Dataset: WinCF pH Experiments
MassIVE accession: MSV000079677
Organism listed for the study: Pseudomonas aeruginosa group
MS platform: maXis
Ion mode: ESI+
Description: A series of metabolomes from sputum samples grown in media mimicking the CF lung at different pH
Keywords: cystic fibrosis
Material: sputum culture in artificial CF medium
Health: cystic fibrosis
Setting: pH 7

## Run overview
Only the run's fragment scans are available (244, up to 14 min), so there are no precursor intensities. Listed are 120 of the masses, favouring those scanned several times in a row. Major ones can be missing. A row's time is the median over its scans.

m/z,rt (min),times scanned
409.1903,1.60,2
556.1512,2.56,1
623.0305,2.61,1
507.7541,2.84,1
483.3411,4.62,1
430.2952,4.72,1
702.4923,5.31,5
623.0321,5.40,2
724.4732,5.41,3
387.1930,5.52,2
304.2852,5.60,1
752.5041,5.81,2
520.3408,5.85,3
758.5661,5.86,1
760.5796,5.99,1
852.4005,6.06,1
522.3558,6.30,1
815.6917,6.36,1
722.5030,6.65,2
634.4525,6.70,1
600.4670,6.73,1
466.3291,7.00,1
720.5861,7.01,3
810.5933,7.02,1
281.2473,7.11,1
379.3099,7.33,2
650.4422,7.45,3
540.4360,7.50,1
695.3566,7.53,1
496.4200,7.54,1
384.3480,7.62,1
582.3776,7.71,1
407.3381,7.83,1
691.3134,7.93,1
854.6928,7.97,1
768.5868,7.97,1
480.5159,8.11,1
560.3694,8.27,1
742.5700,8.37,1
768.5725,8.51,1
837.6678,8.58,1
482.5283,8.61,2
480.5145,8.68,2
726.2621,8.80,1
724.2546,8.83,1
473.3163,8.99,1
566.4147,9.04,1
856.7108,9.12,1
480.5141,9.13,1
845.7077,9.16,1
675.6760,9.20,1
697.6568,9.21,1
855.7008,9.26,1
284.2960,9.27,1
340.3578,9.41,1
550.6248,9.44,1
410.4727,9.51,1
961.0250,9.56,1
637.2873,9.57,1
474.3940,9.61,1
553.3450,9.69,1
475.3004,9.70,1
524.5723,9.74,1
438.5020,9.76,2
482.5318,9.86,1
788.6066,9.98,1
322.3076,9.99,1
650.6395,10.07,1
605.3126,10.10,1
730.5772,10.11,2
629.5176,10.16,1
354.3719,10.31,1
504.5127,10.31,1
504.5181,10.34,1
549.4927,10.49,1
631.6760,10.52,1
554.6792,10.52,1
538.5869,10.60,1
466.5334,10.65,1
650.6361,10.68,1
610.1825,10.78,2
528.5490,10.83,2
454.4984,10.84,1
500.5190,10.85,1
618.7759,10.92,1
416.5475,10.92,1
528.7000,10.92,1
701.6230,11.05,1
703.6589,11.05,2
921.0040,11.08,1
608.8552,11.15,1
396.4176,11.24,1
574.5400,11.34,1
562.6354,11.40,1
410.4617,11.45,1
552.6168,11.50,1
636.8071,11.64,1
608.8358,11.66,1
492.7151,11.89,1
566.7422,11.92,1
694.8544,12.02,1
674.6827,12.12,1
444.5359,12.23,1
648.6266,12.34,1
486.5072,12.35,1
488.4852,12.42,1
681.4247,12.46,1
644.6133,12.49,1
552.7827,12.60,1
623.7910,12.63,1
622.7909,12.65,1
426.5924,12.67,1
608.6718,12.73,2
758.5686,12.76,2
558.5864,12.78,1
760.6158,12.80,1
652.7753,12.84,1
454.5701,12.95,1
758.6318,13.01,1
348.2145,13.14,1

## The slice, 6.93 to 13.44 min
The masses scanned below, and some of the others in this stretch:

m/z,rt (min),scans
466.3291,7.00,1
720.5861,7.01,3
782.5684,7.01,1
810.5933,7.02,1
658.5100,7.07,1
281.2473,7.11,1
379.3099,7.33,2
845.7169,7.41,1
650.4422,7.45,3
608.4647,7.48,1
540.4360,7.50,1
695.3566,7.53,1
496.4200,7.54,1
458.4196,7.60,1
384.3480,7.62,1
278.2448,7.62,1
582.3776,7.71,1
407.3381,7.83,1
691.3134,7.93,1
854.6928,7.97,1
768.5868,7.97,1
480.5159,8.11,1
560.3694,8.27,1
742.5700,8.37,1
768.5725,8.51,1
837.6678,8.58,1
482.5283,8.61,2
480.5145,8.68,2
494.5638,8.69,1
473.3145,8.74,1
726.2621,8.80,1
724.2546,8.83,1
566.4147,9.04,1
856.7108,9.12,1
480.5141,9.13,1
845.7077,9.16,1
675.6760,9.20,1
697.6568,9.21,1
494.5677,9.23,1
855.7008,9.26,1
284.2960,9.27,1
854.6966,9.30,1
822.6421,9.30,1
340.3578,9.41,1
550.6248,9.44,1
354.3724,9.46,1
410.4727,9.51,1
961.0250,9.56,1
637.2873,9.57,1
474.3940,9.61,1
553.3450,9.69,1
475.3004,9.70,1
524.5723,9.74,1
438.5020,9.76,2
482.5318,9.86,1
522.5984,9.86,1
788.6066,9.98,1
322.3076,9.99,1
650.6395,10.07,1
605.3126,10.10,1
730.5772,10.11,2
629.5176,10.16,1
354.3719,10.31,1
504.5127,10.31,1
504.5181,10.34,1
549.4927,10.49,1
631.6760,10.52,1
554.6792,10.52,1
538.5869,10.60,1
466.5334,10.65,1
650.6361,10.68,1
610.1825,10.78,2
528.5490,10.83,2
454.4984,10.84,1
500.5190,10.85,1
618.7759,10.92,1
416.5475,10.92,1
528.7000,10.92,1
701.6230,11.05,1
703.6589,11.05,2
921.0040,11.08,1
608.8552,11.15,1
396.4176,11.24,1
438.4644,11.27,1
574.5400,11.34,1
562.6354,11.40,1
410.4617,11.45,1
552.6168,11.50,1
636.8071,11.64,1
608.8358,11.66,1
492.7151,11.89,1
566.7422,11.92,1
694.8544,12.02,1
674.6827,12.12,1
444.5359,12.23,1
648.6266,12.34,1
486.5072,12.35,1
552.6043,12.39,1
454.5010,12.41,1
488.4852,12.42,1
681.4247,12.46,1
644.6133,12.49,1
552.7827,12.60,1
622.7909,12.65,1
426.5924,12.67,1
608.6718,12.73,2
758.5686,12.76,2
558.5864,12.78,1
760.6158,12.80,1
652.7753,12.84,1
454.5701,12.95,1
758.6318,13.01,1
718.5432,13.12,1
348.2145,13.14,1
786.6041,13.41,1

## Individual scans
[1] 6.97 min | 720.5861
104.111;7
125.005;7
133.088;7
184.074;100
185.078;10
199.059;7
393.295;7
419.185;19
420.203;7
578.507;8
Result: [M+H]+ of PC O-32:0, C40H82NO7P (rule-based lipid annotation). Only the total of carbons and double bonds is known.
Peaks:
- 184.074: C5H15NO4P+

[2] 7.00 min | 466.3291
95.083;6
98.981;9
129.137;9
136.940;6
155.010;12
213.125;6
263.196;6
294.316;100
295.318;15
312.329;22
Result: Probably LPE O-18:1, C23H48NO6P, as [M+H]+. (p = 0.74).
Peaks:
- 155.010: C3H8O5P+
- 213.125: C8H22O4P+
- 294.316: C20H40N+

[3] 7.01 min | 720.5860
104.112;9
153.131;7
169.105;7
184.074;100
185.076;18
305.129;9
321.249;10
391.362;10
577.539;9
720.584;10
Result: Level 3: PC O-32:0 | C40H82NO7P | [M+H]+. Sum composition; the individual chains are not resolved.

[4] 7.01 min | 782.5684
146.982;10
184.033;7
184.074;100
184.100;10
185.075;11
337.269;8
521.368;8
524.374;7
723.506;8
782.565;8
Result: Probably PC 36:4, C44H80NO8P, as [M+H]+. (p = 0.90).
Peaks:
- 184.074: C5H15NO4P+
- 782.565: C44H81NO8P+ (precursor)

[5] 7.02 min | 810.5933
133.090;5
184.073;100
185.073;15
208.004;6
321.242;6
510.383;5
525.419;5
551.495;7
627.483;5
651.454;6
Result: Best ion formula, uncertain: C44H86NNaO8P+. Another ion of the same compound would help confirm this. (p = 0.81).
Peaks:
- 321.242: C20H33O3+

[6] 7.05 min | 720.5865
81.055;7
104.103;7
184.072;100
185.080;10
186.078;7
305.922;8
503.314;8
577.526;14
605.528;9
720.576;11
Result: Level 3: PC O-32:0 | C40H82NO7P | [M+H]+.
Peaks:
- 184.072: C5H15NO4P+
- 185.080: C9H13O4+
- 605.528: C35H74O5P+

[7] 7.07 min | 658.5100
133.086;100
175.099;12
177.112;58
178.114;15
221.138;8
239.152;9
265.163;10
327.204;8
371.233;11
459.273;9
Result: Likely formula C33H68O11 ([M+NH4]+, ion C33H72NO11+). (p = 0.74). Class: Organooxygen compounds.
Chance of each structure for C33H68O11 [M+NH4]+:
- C13-Alcohol-10-ethoxylate, CCCCCCCCCCCCCOCCOCCOCCOCCOCCOCCOCCOCCOCCOCCO: 0.28
- CC(C)CCCCCCCCCCOCCOCCOCCOCCOCCOCCOCCOCCOCCOCCO: 0.03
- none of these: 0.69
Peaks:
- 133.086: C6H13O3+
- 175.099: C11H13NO+•
- 177.112: C8H17O4+
- 221.138: C10H21O5+
- 265.163: C12H25O6+

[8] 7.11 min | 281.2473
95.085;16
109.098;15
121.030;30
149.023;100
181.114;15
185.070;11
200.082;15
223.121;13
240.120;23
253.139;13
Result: Best ion formula, uncertain: C18H33O2+. Some main peaks are unassigned, so the spectrum may be mixed.

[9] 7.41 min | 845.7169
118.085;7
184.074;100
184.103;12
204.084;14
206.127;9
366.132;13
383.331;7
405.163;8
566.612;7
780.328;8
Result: Small ions: 118.085 C5H12NO2+.

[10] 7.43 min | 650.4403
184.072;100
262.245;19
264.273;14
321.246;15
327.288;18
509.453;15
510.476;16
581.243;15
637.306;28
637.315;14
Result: Probably PC 25:1;O, C33H64NO9P, as [M+H]+.

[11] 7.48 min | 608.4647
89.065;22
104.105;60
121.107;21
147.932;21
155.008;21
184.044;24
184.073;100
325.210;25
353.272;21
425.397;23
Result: Likely formula C32H66NO7P ([M+H]+, ion C32H67NO7P+).

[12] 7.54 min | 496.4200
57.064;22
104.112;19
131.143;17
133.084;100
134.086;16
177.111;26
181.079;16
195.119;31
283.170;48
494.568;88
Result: Likely formula C26H54O7 ([M+NH4]+, ion C26H58NO7+). Some main peaks are unassigned, so the spectrum may be mixed.

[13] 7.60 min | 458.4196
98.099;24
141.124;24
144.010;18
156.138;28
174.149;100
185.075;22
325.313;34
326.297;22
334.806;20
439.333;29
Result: Best ion formula, uncertain: C27H56NO4+.

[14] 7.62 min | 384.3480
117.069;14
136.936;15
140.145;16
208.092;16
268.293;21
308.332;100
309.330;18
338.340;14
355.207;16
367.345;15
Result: Best ion formula, uncertain: C23H46NO3+. Some main peaks are unassigned, so the spectrum may be mixed.

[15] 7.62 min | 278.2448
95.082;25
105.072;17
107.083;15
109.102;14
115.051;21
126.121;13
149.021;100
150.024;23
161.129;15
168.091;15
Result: Unassigned.

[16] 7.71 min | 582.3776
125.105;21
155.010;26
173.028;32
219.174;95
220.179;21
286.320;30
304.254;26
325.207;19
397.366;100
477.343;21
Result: Tentatively the lipid PS O-22:0 (C28H56NO9P, [M+H]+).

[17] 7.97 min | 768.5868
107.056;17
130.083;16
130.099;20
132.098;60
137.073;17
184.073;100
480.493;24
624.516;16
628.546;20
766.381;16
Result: ether phosphatidylcholine; PC O-36:4; C44H82NO7P; [M+H]+.
Peaks:
- 184.073: C5H15NO4P+
- 628.546: C37H75NO4P+

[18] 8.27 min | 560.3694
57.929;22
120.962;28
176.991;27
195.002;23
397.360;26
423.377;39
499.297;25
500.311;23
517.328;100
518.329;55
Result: Best ion formula, uncertain: C27H56NNaO7P+. A better scan would help confirm this.

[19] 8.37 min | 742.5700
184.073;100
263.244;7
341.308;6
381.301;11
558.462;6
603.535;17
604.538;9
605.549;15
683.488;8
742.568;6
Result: Tentatively the lipid PC O-34:3 (C42H80NO7P, [M+H]+). (p = 0.64).
Peaks:
- 184.073: C5H15NO4P+
- 558.462: C32H65NO4P+
- 603.535: C39H71O4+
- 605.549: C39H73O4+
- 742.568: C42H81NO7P+ (precursor)

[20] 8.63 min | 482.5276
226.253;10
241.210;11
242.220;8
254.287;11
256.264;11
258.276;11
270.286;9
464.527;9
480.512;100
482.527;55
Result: Best ion formula, uncertain: C32H68NO+. A better scan would help confirm this.

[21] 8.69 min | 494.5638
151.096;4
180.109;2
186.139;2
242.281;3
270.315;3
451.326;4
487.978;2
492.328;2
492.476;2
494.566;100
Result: Best ion formula, uncertain: C34H72N+. A better scan would help confirm this.

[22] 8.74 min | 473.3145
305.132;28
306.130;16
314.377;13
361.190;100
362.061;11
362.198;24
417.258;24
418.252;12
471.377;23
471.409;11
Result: No confident match or formula.

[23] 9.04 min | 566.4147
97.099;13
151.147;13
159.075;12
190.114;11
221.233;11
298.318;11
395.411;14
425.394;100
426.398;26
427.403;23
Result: Best ion formula, uncertain: C29H61NO7P+. A better scan would help confirm this.

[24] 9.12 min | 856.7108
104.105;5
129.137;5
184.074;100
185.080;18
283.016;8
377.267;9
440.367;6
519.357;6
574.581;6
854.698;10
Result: [M+H]+ of PC O-42:2, C50H98NO7P (rule-based lipid annotation).
Peaks:
- 184.074: C5H15NO4P+
- 185.080: C9H13O4+
- 377.267: C23H37O4+

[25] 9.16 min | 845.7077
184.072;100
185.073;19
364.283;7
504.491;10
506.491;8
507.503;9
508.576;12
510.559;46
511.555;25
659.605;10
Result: Tentatively the lipid PC O-40:2 (C48H94NO7P, [M+NH4]+). (p = 0.57).
Peaks:
- 184.072: C5H15NO4P+
- 364.283: C22H38NO3+
- 506.491: C33H64NO2+
- 510.559: C34H72NO+
- 511.555: C33H71N2O+

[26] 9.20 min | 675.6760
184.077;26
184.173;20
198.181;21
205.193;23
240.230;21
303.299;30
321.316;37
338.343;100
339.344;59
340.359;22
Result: Possibly a dimer of the ion at 338.343.

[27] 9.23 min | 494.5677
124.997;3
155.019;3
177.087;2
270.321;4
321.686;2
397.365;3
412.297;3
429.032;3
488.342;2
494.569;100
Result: Best ion formula, uncertain: C34H72N+. A better scan would help confirm this.

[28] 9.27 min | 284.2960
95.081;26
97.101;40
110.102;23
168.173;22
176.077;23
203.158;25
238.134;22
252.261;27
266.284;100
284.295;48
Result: Best ion formula, uncertain: C18H38NO+. Some main peaks are unassigned, so the spectrum may be mixed.

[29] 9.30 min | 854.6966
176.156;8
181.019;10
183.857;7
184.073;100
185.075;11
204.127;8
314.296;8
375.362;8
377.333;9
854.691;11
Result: ether phosphatidylcholine; PC O-42:3; C50H96NO7P; [M+H]+.
Peaks:
- 184.073: C5H15NO4P+
- 375.362: C26H47O+
- 854.691: C50H97NO7P+ (precursor)

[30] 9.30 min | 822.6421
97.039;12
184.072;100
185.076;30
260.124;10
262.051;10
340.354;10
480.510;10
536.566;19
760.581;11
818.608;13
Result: Small ions: 97.039 C4H5N2O+.

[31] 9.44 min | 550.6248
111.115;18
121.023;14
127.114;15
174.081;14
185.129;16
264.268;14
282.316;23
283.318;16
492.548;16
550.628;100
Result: Best ion formula, uncertain: C38H80N+. A better scan would help confirm this. Some main peaks are unassigned, so the spectrum may be mixed.

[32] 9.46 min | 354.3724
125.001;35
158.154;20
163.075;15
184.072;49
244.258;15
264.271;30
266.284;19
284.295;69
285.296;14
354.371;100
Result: No confident match or formula.

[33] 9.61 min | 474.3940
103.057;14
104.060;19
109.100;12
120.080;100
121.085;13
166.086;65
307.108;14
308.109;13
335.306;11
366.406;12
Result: Likely formula C30H51NO3 ([M+H]+, ion C30H52NO3+). (p = 0.78).
Peaks:
- 109.100: C8H13+
- 120.080: C8H10N+
- 166.086: C9H12NO2+

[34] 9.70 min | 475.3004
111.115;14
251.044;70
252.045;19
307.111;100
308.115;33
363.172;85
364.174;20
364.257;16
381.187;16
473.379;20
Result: Best ion formula, uncertain: C28H44O4P+. A better scan would help confirm this.

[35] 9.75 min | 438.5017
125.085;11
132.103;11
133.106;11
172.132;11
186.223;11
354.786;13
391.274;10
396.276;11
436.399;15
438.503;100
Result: Best ion formula, uncertain: C30H64N+. A better scan would help confirm this.

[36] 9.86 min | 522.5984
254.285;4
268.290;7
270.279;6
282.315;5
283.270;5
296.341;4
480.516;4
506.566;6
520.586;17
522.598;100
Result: Best ion formula, uncertain: C36H76N+.

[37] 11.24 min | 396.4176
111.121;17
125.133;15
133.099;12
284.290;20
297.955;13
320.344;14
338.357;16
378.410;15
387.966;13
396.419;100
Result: Best ion formula, uncertain: C26H54NO+. A better scan would help confirm this.

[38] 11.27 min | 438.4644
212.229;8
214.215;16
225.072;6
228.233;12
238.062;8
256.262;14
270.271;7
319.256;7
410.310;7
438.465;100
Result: Best ion formula, uncertain: C29H60NO+. A better scan would help confirm this.

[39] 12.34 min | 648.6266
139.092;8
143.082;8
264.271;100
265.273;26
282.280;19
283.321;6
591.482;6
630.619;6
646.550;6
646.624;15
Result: Level 3: Cer 18:1;O2/24:1 | C42H81NO3 | [M+H]+.
Peaks:
- 282.280: C18H36NO+
- 630.619: C42H80NO2+

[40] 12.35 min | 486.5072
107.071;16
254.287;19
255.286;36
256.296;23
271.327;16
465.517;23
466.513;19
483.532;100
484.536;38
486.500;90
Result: Small ions: 107.071 C4H11O3+.

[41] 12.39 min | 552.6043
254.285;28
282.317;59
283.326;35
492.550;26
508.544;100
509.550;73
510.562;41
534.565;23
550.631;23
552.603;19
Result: Formula candidates: C37H78NO+, score 0.36.

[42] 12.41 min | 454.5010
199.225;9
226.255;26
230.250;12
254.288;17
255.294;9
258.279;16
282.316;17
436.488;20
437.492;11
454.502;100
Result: Precursor loses H2O to 436.488.

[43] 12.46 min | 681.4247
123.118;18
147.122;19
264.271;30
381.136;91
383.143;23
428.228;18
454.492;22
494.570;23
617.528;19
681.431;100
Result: Small ions: 123.118 C9H15+.

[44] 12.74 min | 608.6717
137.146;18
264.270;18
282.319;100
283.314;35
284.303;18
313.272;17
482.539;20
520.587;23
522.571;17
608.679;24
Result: Best ion formula, uncertain: C41H86NO+. A better scan would help confirm this. Some main peaks are unassigned, so the spectrum may be mixed.

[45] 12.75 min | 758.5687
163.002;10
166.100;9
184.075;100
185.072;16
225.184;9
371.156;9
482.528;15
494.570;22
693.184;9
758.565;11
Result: PC 34:2, C42H80NO8P, [M+H]+; phosphatidylcholine by its class-specific fragments.
Peaks:
- 184.075: C12H10NO+
- 225.184: C14H25O2+
- 482.528: C32H68NO+
- 758.565: C42H81NO8P+ (precursor)

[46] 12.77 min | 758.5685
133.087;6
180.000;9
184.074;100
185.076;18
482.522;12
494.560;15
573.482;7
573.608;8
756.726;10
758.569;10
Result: Lipid: PC 34:2 (C42H80NO8P, [M+H]+). Sum composition; the individual chains are not resolved.
Peaks:
- 184.074: C5H15NO4P+
- 758.569: C42H81NO8P+ (precursor)

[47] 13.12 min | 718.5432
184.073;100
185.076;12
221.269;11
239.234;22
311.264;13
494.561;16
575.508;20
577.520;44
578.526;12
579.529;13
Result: Best ion formula, uncertain: C39H77NO8P+. A better scan would help confirm this. (p = 0.79).
Peaks:
- 184.073: C5H15NO4P+
- 577.520: C37H69O4+
- 578.526: C33H73NO4P+

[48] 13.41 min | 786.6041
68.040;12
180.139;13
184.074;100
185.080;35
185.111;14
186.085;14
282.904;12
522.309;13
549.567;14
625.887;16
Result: [M+H]+ of PC 36:2, C44H84NO8P (rule-based lipid annotation).
Peaks:
- 180.139: C11H18NO+
- 184.074: C5H15NO4P+

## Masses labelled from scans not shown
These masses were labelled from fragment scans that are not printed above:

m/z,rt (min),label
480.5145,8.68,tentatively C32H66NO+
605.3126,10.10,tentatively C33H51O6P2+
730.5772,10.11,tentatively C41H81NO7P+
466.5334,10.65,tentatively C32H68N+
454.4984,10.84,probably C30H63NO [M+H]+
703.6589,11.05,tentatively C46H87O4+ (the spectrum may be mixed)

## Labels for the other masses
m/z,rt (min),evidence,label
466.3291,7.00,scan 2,"likely LPE O-18:1, C23H48NO6P [M+H]+"
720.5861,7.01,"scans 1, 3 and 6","PC O-32:0, C40H82NO7P [M+H]+"
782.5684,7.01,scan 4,"likely PC 36:4, C44H80NO8P [M+H]+"
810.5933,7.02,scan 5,tentatively C44H86NNaO8P+
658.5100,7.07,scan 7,probably C33H68O11 [M+NH4]+
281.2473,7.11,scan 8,tentatively C18H33O2+ (the spectrum may be mixed)
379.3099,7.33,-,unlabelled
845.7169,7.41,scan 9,unlabelled
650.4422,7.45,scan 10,"likely PC 25:1;O, C33H64NO9P [M+H]+"
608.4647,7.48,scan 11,probably C32H66NO7P [M+H]+
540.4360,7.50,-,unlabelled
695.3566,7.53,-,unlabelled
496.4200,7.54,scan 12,probably C26H54O7 [M+NH4]+ (the spectrum may be mixed)
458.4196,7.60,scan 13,tentatively C27H56NO4+
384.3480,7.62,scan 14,tentatively C23H46NO3+ (the spectrum may be mixed)
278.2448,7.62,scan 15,unlabelled
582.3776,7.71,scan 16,"tentatively PS O-22:0, C28H56NO9P [M+H]+"
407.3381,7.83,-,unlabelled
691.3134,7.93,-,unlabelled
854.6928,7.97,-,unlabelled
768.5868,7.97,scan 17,"PC O-36:4, C44H82NO7P [M+H]+"
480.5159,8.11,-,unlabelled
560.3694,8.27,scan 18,tentatively C27H56NNaO7P+
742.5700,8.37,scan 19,"tentatively PC O-34:3, C42H80NO7P [M+H]+"
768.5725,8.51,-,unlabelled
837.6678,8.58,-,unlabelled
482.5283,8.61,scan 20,tentatively C32H68NO+
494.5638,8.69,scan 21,tentatively C34H72N+
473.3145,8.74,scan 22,unlabelled
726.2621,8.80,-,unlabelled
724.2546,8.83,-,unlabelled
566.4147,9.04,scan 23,tentatively C29H61NO7P+
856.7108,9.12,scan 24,"PC O-42:2, C50H98NO7P [M+H]+"
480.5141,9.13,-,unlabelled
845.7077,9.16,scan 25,"tentatively PC O-40:2, C48H94NO7P [M+NH4]+"
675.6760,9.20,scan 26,unlabelled
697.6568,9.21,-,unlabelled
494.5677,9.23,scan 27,tentatively C34H72N+
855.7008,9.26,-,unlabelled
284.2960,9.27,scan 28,tentatively C18H38NO+ (the spectrum may be mixed)
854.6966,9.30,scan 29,"PC O-42:3, C50H96NO7P [M+H]+"
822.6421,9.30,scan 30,unlabelled
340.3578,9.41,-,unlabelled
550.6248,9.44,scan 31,tentatively C38H80N+ (the spectrum may be mixed)
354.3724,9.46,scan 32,unlabelled
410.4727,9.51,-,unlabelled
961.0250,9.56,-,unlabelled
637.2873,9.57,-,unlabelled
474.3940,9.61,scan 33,probably C30H51NO3 [M+H]+
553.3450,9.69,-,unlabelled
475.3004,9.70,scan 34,tentatively C28H44O4P+
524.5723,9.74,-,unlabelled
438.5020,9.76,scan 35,tentatively C30H64N+
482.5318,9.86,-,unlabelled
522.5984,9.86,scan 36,tentatively C36H76N+
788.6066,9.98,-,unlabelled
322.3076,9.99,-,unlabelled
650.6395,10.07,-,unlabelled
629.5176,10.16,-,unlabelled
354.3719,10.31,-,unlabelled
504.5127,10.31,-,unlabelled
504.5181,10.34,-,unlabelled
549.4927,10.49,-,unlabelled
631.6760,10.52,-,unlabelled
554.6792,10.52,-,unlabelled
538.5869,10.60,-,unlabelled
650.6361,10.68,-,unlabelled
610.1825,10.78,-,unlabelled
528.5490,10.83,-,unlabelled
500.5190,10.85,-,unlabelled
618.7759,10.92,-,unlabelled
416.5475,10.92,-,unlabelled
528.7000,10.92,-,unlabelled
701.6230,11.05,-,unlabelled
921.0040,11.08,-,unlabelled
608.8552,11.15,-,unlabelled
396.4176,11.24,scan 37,tentatively C26H54NO+
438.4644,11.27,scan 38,tentatively C29H60NO+
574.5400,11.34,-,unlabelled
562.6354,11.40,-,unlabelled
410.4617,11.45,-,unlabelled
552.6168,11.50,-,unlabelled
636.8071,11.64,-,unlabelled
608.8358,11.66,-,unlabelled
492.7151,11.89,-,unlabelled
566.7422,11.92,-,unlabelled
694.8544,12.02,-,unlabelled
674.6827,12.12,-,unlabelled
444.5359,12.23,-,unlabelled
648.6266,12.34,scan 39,"Cer 18:1;O2/24:1, C42H81NO3 [M+H]+"
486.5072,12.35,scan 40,unlabelled
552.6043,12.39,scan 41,unlabelled
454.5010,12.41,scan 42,unlabelled
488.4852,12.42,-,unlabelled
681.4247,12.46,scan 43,unlabelled
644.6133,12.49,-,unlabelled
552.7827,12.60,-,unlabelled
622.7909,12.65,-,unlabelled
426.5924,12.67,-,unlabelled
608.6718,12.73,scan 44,tentatively C41H86NO+ (the spectrum may be mixed)
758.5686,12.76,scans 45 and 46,"PC 34:2, C42H80NO8P [M+H]+"
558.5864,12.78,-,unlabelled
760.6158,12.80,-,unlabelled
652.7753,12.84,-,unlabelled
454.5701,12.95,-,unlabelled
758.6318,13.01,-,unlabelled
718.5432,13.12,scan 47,tentatively C39H77NO8P+
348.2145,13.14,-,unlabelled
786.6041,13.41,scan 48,"PC 36:2, C44H84NO8P [M+H]+"